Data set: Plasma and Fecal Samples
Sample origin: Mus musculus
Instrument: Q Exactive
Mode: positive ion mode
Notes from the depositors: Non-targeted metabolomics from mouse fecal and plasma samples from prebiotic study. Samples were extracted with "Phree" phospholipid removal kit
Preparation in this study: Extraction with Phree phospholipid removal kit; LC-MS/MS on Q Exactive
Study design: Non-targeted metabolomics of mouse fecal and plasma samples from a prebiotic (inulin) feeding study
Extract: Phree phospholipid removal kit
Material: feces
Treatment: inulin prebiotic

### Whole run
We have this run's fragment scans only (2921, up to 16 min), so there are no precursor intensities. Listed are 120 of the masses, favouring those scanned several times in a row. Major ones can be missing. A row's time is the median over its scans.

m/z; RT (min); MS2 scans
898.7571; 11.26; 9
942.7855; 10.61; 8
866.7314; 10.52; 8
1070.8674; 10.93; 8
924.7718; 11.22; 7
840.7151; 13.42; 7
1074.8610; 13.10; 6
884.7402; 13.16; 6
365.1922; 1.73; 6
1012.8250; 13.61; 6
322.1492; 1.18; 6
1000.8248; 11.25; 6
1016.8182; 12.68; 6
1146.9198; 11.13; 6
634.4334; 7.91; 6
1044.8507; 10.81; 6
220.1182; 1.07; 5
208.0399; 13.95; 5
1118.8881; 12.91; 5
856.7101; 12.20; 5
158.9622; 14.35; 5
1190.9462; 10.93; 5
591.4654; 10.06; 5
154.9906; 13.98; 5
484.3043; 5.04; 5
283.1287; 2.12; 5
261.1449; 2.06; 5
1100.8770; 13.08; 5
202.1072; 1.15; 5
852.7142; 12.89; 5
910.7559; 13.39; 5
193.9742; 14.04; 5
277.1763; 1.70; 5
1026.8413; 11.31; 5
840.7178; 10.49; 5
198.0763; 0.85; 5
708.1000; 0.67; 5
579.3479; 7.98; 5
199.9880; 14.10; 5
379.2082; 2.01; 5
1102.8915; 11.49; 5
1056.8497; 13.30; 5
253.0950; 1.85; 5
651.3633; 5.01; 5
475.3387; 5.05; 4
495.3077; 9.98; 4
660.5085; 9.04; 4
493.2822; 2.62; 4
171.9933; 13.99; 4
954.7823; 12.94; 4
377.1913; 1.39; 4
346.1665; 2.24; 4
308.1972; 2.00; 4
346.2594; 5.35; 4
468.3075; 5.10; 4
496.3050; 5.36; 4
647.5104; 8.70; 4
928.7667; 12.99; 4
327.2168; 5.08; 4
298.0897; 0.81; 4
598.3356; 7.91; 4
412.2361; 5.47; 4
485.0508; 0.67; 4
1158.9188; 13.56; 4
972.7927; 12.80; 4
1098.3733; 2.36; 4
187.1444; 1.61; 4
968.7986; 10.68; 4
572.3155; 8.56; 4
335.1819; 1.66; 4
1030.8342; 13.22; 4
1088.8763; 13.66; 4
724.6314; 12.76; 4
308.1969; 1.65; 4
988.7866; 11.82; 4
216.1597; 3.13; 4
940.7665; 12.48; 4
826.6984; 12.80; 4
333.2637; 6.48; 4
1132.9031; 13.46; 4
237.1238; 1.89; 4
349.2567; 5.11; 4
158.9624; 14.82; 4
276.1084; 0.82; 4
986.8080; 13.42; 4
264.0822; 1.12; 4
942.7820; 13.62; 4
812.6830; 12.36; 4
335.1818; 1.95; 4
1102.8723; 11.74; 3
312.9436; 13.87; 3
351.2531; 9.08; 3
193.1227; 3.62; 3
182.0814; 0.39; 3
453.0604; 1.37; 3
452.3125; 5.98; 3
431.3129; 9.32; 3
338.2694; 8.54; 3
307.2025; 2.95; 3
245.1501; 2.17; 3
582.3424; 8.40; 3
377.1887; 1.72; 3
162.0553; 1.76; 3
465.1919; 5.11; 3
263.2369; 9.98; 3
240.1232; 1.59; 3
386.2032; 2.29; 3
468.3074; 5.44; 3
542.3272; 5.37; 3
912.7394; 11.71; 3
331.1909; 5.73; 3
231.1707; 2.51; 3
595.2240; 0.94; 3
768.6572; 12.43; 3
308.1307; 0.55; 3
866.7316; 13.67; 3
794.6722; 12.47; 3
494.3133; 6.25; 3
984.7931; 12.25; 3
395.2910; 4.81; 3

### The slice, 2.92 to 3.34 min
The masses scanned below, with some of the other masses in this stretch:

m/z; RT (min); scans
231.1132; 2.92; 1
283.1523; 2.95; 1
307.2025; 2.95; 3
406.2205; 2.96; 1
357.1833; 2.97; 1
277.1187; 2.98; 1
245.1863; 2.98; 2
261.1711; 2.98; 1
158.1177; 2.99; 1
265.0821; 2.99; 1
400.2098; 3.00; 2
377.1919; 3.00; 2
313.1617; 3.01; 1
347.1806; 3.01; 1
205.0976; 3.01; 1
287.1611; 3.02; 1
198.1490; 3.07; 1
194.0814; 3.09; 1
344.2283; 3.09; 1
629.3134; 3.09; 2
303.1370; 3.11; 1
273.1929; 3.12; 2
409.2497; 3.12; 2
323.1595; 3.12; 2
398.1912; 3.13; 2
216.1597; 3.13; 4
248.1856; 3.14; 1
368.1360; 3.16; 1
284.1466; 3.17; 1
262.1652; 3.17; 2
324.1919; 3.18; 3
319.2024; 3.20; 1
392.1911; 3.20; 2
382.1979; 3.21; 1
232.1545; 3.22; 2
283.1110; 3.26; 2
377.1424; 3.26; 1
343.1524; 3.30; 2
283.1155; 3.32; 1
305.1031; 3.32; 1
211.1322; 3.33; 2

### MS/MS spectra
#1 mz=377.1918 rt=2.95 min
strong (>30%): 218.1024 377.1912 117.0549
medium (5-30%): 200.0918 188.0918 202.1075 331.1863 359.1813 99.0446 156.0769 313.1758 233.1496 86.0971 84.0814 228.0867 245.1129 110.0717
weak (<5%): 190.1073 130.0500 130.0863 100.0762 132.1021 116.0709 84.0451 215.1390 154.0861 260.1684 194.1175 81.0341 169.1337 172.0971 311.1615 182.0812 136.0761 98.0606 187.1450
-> Likely formula C16H28N2O8 ([M+H]+, ion C16H29N2O8+). Likely class: Carboxylic acids and derivatives.
Fragment ions:
377.1912: C16H29N2O8+ (precursor)
359.1813: C16H27N2O7+
331.1863: C15H27N2O6+
313.1758: C15H25N2O5+
245.1129: C10H17N2O5+
233.1496: C10H21N2O4+
228.0867: C10H14NO5+
218.1024: C9H16NO5+
202.1075: C9H16NO4+
200.0918: C9H14NO4+
190.1073: C8H16NO4+
188.0918: C8H14NO4+
130.0863: C6H12NO2+
130.0500: C5H8NO3+
117.0549: C5H9O3+
100.0762: C5H10NO+
99.0446: C5H7O2+
86.0971: C5H12N+
84.0814: C5H10N+

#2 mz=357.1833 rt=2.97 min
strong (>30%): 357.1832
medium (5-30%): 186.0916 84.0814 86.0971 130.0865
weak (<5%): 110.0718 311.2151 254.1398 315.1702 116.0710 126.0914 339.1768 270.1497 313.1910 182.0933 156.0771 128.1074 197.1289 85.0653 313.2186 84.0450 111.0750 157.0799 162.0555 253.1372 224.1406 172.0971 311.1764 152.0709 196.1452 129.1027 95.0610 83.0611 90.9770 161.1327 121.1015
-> The ion is C20H25N2O4+.
Fragment ions:
357.1832: C20H25N2O4+ (precursor)
315.1702: C18H23N2O3+
313.1910: C19H25N2O2+
311.1764: C19H23N2O2+
270.1497: C17H20NO2+
254.1398: C13H20NO4+
197.1289: C10H17N2O2+
186.0916: C12H12NO+
182.0933: C10H14O3+•
172.0971: C8H14NO3+
162.0555: C9H8NO2+
161.1327: C12H17+
152.0709: C8H10NO2+
130.0865: C6H12NO2+
129.1027: C6H13N2O+
128.1074: C7H14NO+
126.0914: C7H12NO+
121.1015: C9H13+
116.0710: C5H10NO2+
95.0610: C5H7N2+
86.0971: C5H12N+
85.0653: C5H9O+
84.0814: C5H10N+
84.0450: C4H6NO+
83.0611: C4H7N2+

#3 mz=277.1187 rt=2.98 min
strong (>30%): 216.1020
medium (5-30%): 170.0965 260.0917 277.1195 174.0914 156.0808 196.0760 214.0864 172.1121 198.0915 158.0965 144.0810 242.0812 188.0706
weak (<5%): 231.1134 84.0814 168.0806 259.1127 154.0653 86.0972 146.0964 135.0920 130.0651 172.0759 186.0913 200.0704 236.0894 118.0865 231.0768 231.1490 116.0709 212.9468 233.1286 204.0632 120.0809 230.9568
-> The ion is C14H17N2O4+.
Fragment ions:
277.1195: C14H17N2O4+ (precursor)
260.0917: C14H14NO4+
242.0812: C14H12NO3+
231.1134: C13H15N2O2+
216.1020: C13H14NO2+
214.0864: C13H12NO2+
198.0915: C13H12NO+
196.0760: C13H10NO+
188.0706: C11H10NO2+
174.0914: C11H12NO+
172.1121: C12H14N+
170.0965: C12H12N+
168.0806: C12H10N+
158.0965: C11H12N+
156.0808: C11H10N+
144.0810: C10H10N+
84.0814: C5H10N+
Candidates for C14H16N2O4 [M+H]+, with the chance of each:
0.10 O=C(O)CC(NCCc1c[nH]c2ccccc12)C(=O)O
0.90 not listed

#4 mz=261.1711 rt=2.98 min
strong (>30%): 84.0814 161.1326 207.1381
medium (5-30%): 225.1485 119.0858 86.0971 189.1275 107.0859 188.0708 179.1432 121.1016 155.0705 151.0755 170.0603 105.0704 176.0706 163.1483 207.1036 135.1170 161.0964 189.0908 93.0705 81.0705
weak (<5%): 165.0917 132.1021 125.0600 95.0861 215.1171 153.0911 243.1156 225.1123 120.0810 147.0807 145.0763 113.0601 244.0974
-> Fragments with one fitting formula: 86.0971 C5H12N+, 84.0814 C5H10N+, 81.0705 C6H9+. Often a marker: 86.0971 (leucine or isoleucine immonium), 84.0814 (lysine or pipecolate immonium); isomers are possible.

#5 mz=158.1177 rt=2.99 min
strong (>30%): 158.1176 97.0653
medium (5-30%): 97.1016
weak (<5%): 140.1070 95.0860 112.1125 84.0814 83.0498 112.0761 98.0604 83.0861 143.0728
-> The ion is C8H16NO2+.
Fragment ions:
158.1176: C8H16NO2+ (precursor)
140.1070: C8H14NO+
97.1016: C7H13+
97.0653: C6H9O+
95.0860: C7H11+

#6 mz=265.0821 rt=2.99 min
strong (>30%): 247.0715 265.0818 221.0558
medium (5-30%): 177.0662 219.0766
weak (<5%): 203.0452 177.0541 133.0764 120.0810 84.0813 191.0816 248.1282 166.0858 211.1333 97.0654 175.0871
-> Best ion formula, uncertain: C12H13N2O5+.
Fragment ions:
265.0818: C12H13N2O5+ (precursor)
247.0715: C12H11N2O4+
221.0558: C10H9N2O4+
219.0766: C11H11N2O3+
203.0452: C10H7N2O3+
177.0662: C9H9N2O2+

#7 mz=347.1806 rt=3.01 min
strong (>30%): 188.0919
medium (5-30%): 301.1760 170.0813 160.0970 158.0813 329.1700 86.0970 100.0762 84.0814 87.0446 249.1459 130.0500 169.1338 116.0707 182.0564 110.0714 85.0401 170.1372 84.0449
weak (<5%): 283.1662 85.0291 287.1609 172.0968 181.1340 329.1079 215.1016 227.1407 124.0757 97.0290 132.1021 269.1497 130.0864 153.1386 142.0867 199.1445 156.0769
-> Likely formula C15H26N2O7 ([M+H]+, ion C15H27N2O7+). Likely class: Carboxylic acids and derivatives.
Fragment ions:
329.1700: C15H25N2O6+
301.1760: C14H25N2O5+
287.1609: C13H23N2O5+
283.1662: C14H23N2O4+
249.1459: C10H21N2O5+
188.0919: C8H14NO4+
181.1340: C10H17N2O+
172.0968: C8H14NO3+
170.0813: C8H12NO3+
169.1338: C9H17N2O+
160.0970: C7H14NO3+
158.0813: C7H12NO3+
130.0500: C5H8NO3+
116.0707: C5H10NO2+
100.0762: C5H10NO+
87.0446: C4H7O2+
86.0970: C5H12N+
85.0401: C3H5N2O+
85.0291: C4H5O2+
84.0814: C5H10N+
84.0449: C4H6NO+

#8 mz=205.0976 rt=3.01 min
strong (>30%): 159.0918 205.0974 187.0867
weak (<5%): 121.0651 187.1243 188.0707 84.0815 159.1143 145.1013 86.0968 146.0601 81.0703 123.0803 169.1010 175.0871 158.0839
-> The ion is C11H13N2O2+.
Fragment ions:
205.0974: C11H13N2O2+ (precursor)
187.0867: C11H11N2O+
159.0918: C10H11N2+
121.0651: C8H9O+

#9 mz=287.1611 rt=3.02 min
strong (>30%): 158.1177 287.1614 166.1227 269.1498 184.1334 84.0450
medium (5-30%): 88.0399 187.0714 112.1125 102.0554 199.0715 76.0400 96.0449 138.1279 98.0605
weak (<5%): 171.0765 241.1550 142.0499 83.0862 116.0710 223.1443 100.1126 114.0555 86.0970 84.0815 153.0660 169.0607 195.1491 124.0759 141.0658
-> The ion is C13H23N2O5+. Likely class: Carboxylic acids and derivatives.
Fragment ions:
287.1614: C13H23N2O5+ (precursor)
269.1498: C13H21N2O4+
199.0715: C8H11N2O4+
187.0714: C7H11N2O4+
184.1334: C10H18NO2+
171.0765: C7H11N2O3+
166.1227: C10H16NO+
158.1177: C8H16NO2+
138.1279: C9H16N+
112.1125: C7H14N+
102.0554: C4H8NO2+
98.0605: C5H8NO+
96.0449: C5H6NO+
88.0399: C3H6NO2+
84.0450: C4H6NO+
76.0400: C2H6NO2+

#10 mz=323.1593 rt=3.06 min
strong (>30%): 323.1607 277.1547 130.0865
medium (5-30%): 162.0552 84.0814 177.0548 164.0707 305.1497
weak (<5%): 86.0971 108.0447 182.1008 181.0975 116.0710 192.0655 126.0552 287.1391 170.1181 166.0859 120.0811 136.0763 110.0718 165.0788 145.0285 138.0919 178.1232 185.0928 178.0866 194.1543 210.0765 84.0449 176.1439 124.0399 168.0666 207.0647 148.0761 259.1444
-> Likely formula C16H22N2O5 ([M+H]+, ion C16H23N2O5+).
Fragment ions:
323.1607: C16H23N2O5+ (precursor)
305.1497: C16H21N2O4+
287.1391: C16H19N2O3+
277.1547: C15H21N2O3+
192.0655: C10H10NO3+
181.0975: C9H13N2O2+
177.0548: C10H9O3+
170.1181: C9H16NO2+
166.0859: C9H12NO2+
164.0707: C9H10NO2+
162.0552: C9H8NO2+
130.0865: C6H12NO2+
126.0552: C6H8NO2+
116.0710: C5H10NO2+
108.0447: C6H6NO+
86.0971: C5H12N+
84.0814: C5H10N+

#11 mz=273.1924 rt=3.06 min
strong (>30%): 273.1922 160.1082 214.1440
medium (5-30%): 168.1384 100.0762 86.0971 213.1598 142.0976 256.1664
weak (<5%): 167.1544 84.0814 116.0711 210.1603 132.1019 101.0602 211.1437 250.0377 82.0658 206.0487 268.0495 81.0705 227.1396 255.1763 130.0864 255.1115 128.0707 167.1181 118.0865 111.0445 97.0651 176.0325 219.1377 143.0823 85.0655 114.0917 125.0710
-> Likely formula C12H24N4O3 ([M+H]+, ion C12H25N4O3+). Likely class: Carboxylic acids and derivatives.
Fragment ions:
273.1922: C12H25N4O3+ (precursor)
256.1664: C12H22N3O3+
214.1440: C11H20NO3+
213.1598: C11H21N2O2+
210.1603: C11H20N3O+
168.1384: C10H18NO+
167.1544: C10H19N2+
160.1082: C6H14N3O2+
142.0976: C6H12N3O+
132.1019: C6H14NO2+
116.0711: C5H10NO2+
100.0762: C5H10NO+
86.0971: C5H12N+
84.0814: C5H10N+
Candidates for C12H24N4O3 [M+H]+, with the chance of each:
0.18 CCC(C)C(NC(=O)CCCCNC(=N)N)C(=O)O (in silico)
0.04 CC(C)CC(NC(=O)CCCCNC(=N)N)C(=O)O (in silico)
0.78 not listed

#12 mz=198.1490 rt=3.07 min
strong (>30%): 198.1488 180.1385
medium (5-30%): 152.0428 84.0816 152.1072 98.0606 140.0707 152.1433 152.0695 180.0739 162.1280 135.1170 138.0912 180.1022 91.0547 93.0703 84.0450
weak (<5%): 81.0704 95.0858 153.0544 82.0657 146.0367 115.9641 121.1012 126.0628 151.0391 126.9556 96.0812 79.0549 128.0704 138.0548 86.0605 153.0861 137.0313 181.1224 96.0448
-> The ion is C11H20NO2+.
Fragment ions:
198.1488: C11H20NO2+ (precursor)
181.1224: C11H17O2+
180.1385: C11H18NO+
162.1280: C11H16N+
152.1433: C10H18N+
152.1072: C9H14NO+
140.0707: C7H10NO2+
138.0912: C8H12NO+
135.1170: C10H15+
128.0704: C6H10NO2+
121.1012: C9H13+
98.0606: C5H8NO+
96.0812: C6H10N+
96.0448: C5H6NO+
95.0858: C7H11+
93.0703: C7H9+
91.0547: C7H7+
86.0605: C4H8NO+
84.0816: C5H10N+
84.0450: C4H6NO+
82.0657: C5H8N+
81.0704: C6H9+
79.0549: C6H7+

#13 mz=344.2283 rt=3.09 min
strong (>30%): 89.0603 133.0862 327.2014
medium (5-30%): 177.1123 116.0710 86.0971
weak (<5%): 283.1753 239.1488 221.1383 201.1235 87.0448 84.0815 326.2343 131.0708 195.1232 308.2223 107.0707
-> [M+NH4]+ of C14H30O8: heptaethylene glycol, OCCOCCOCCOCCOCCOCCOCCO. Likely class: Organooxygen compounds.
Fragment ions:
327.2014: C14H31O8+
283.1753: C12H27O7+ (*OCCOCCOCCOCCOCCOCCO)
177.1123: C8H17O4+ (*CCOCCOCCOCCO)
133.0862: C6H13O3+ (*CCOCCOCCO)
89.0603: C4H9O2+ (*CCOCCO)
Candidates for C14H30O8 [M+NH4]+, with the chance of each:
0.95 heptaethylene glycol, OCCOCCOCCOCCOCCOCCOCCO
0.05 not listed

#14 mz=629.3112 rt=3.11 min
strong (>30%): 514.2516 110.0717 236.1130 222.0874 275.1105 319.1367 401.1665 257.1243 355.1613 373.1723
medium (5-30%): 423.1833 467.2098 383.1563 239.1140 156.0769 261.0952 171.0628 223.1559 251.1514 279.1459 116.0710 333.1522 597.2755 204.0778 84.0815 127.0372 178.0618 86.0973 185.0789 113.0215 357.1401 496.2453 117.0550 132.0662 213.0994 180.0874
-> Likely formula C27H44N6O11 ([M+H]+, ion C27H45N6O11+). Likely class: Carboxylic acids and derivatives.
Fragment ions:
514.2516: C22H36N5O9+
467.2098: C16H31N6O10+
423.1833: C14H27N6O9+
401.1665: C16H25N4O8+
279.1459: C13H19N4O3+
261.0952: C7H13N6O5+
251.1514: C12H19N4O2+
236.1130: C9H18NO6+
223.1559: C11H19N4O+
222.0874: C10H12N3O3+
213.0994: C8H13N4O3+
204.0778: C10H10N3O2+
180.0874: C6H14NO5+
178.0618: C8H8N3O2+
156.0769: C6H10N3O2+
132.0662: C5H10NO3+
117.0550: C5H9O3+
116.0710: C5H10NO2+
110.0717: C5H8N3+
86.0973: C5H12N+
84.0815: C5H10N+
Candidates for C27H44N6O11 [M+H]+, with the chance of each:
0.15 CCC(C)C(NC(=O)C(Cc1cnc[nH]1)NC(=O)C(NCC(=O)C(O)C(O)C(O)CO)C(C)O)C(=O)N1CCCC1C(=O)O (in silico)
0.85 not listed

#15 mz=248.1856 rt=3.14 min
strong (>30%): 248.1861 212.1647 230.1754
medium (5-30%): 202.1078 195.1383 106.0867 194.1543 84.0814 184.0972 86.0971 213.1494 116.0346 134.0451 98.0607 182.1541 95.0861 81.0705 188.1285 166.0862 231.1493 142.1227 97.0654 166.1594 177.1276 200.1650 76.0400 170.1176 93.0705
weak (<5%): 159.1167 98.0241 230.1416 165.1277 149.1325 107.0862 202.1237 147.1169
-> Likely formula C12H25NO4 ([M+H]+, ion C12H26NO4+).
Fragment ions:
248.1861: C12H26NO4+ (precursor)
230.1754: C12H24NO3+
213.1494: C12H21O3+
212.1647: C12H22NO2+
200.1650: C11H22NO2+
195.1383: C12H19O2+
194.1543: C12H20NO+
188.1285: C9H18NO3+
182.1541: C11H20NO+
177.1276: C12H17O+
170.1176: C9H16NO2+
166.1594: C11H20N+
165.1277: C11H17O+
159.1167: C12H15+
149.1325: C11H17+
147.1169: C11H15+
142.1227: C8H16NO+
134.0451: C4H8NO4+
116.0346: C4H6NO3+
107.0862: C8H11+
106.0867: C4H12NO2+
98.0607: C5H8NO+
98.0241: C4H4NO2+
97.0654: C6H9O+
95.0861: C7H11+
93.0705: C7H9+
86.0971: C5H12N+
84.0814: C5H10N+
81.0705: C6H9+
76.0400: C2H6NO2+

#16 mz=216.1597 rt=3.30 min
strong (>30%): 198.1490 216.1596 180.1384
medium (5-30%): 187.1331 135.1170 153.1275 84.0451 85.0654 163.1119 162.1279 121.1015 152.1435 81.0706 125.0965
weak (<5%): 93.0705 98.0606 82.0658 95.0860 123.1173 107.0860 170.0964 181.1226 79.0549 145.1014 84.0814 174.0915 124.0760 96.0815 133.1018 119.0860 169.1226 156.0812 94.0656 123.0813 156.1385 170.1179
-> Likely formula C11H21NO3 ([M+H]+, ion C11H22NO3+).
Fragment ions:
216.1596: C11H22NO3+ (precursor)
198.1490: C11H20NO2+
187.1331: C10H19O3+
180.1384: C11H18NO+
163.1119: C11H15O+
162.1279: C11H16N+
153.1275: C10H17O+
152.1435: C10H18N+
135.1170: C10H15+
125.0965: C8H13O+
123.1173: C9H15+
121.1015: C9H13+
107.0860: C8H11+
98.0606: C5H8NO+
95.0860: C7H11+
93.0705: C7H9+
85.0654: C5H9O+
84.0451: C4H6NO+
82.0658: C5H8N+
81.0706: C6H9+

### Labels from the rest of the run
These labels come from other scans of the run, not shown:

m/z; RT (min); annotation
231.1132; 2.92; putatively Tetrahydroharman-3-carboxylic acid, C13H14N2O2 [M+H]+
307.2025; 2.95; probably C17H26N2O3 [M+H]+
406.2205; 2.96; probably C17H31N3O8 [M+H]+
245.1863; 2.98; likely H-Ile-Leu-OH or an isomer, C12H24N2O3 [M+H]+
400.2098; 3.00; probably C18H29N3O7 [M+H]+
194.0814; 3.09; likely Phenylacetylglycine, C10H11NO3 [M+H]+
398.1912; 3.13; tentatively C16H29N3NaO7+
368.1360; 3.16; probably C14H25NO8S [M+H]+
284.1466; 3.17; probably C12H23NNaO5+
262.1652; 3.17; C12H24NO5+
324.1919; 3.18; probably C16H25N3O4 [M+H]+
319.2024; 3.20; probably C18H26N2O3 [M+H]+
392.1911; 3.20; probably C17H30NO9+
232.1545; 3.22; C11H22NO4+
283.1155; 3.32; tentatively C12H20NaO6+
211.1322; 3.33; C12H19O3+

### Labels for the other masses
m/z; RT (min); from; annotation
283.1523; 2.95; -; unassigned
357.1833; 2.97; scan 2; C20H25N2O4+
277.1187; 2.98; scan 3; C14H17N2O4+
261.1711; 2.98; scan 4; unassigned
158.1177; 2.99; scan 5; C8H16NO2+
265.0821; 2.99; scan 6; tentatively C12H13N2O5+
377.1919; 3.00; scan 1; probably C16H28N2O8 [M+H]+
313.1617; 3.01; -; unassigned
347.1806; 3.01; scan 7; probably C15H26N2O7 [M+H]+
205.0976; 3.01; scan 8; C11H13N2O2+
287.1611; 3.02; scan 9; C13H23N2O5+
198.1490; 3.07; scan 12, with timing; probably [M+H-H2O]+ of the molecule that gives 216.1597 (C11H21NO3)
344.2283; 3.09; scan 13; heptaethylene glycol, C14H30O8 [M+NH4]+, usually a lab contaminant
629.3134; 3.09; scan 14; probably C27H44N6O11 [M+H]+
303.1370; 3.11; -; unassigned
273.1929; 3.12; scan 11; probably C12H24N4O3 [M+H]+
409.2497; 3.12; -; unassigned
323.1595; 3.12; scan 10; probably C16H22N2O5 [M+H]+
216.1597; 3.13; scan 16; probably C11H21NO3 [M+H]+
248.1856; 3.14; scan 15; probably C12H25NO4 [M+H]+
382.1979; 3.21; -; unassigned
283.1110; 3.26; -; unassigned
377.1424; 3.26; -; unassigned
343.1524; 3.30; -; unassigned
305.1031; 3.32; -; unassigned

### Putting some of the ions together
- At 3.13 min, 2 masses probably come from one molecule, C11H21NO3: 216.1597 [M+H]+ and 198.1490 [M+H-H2O]+.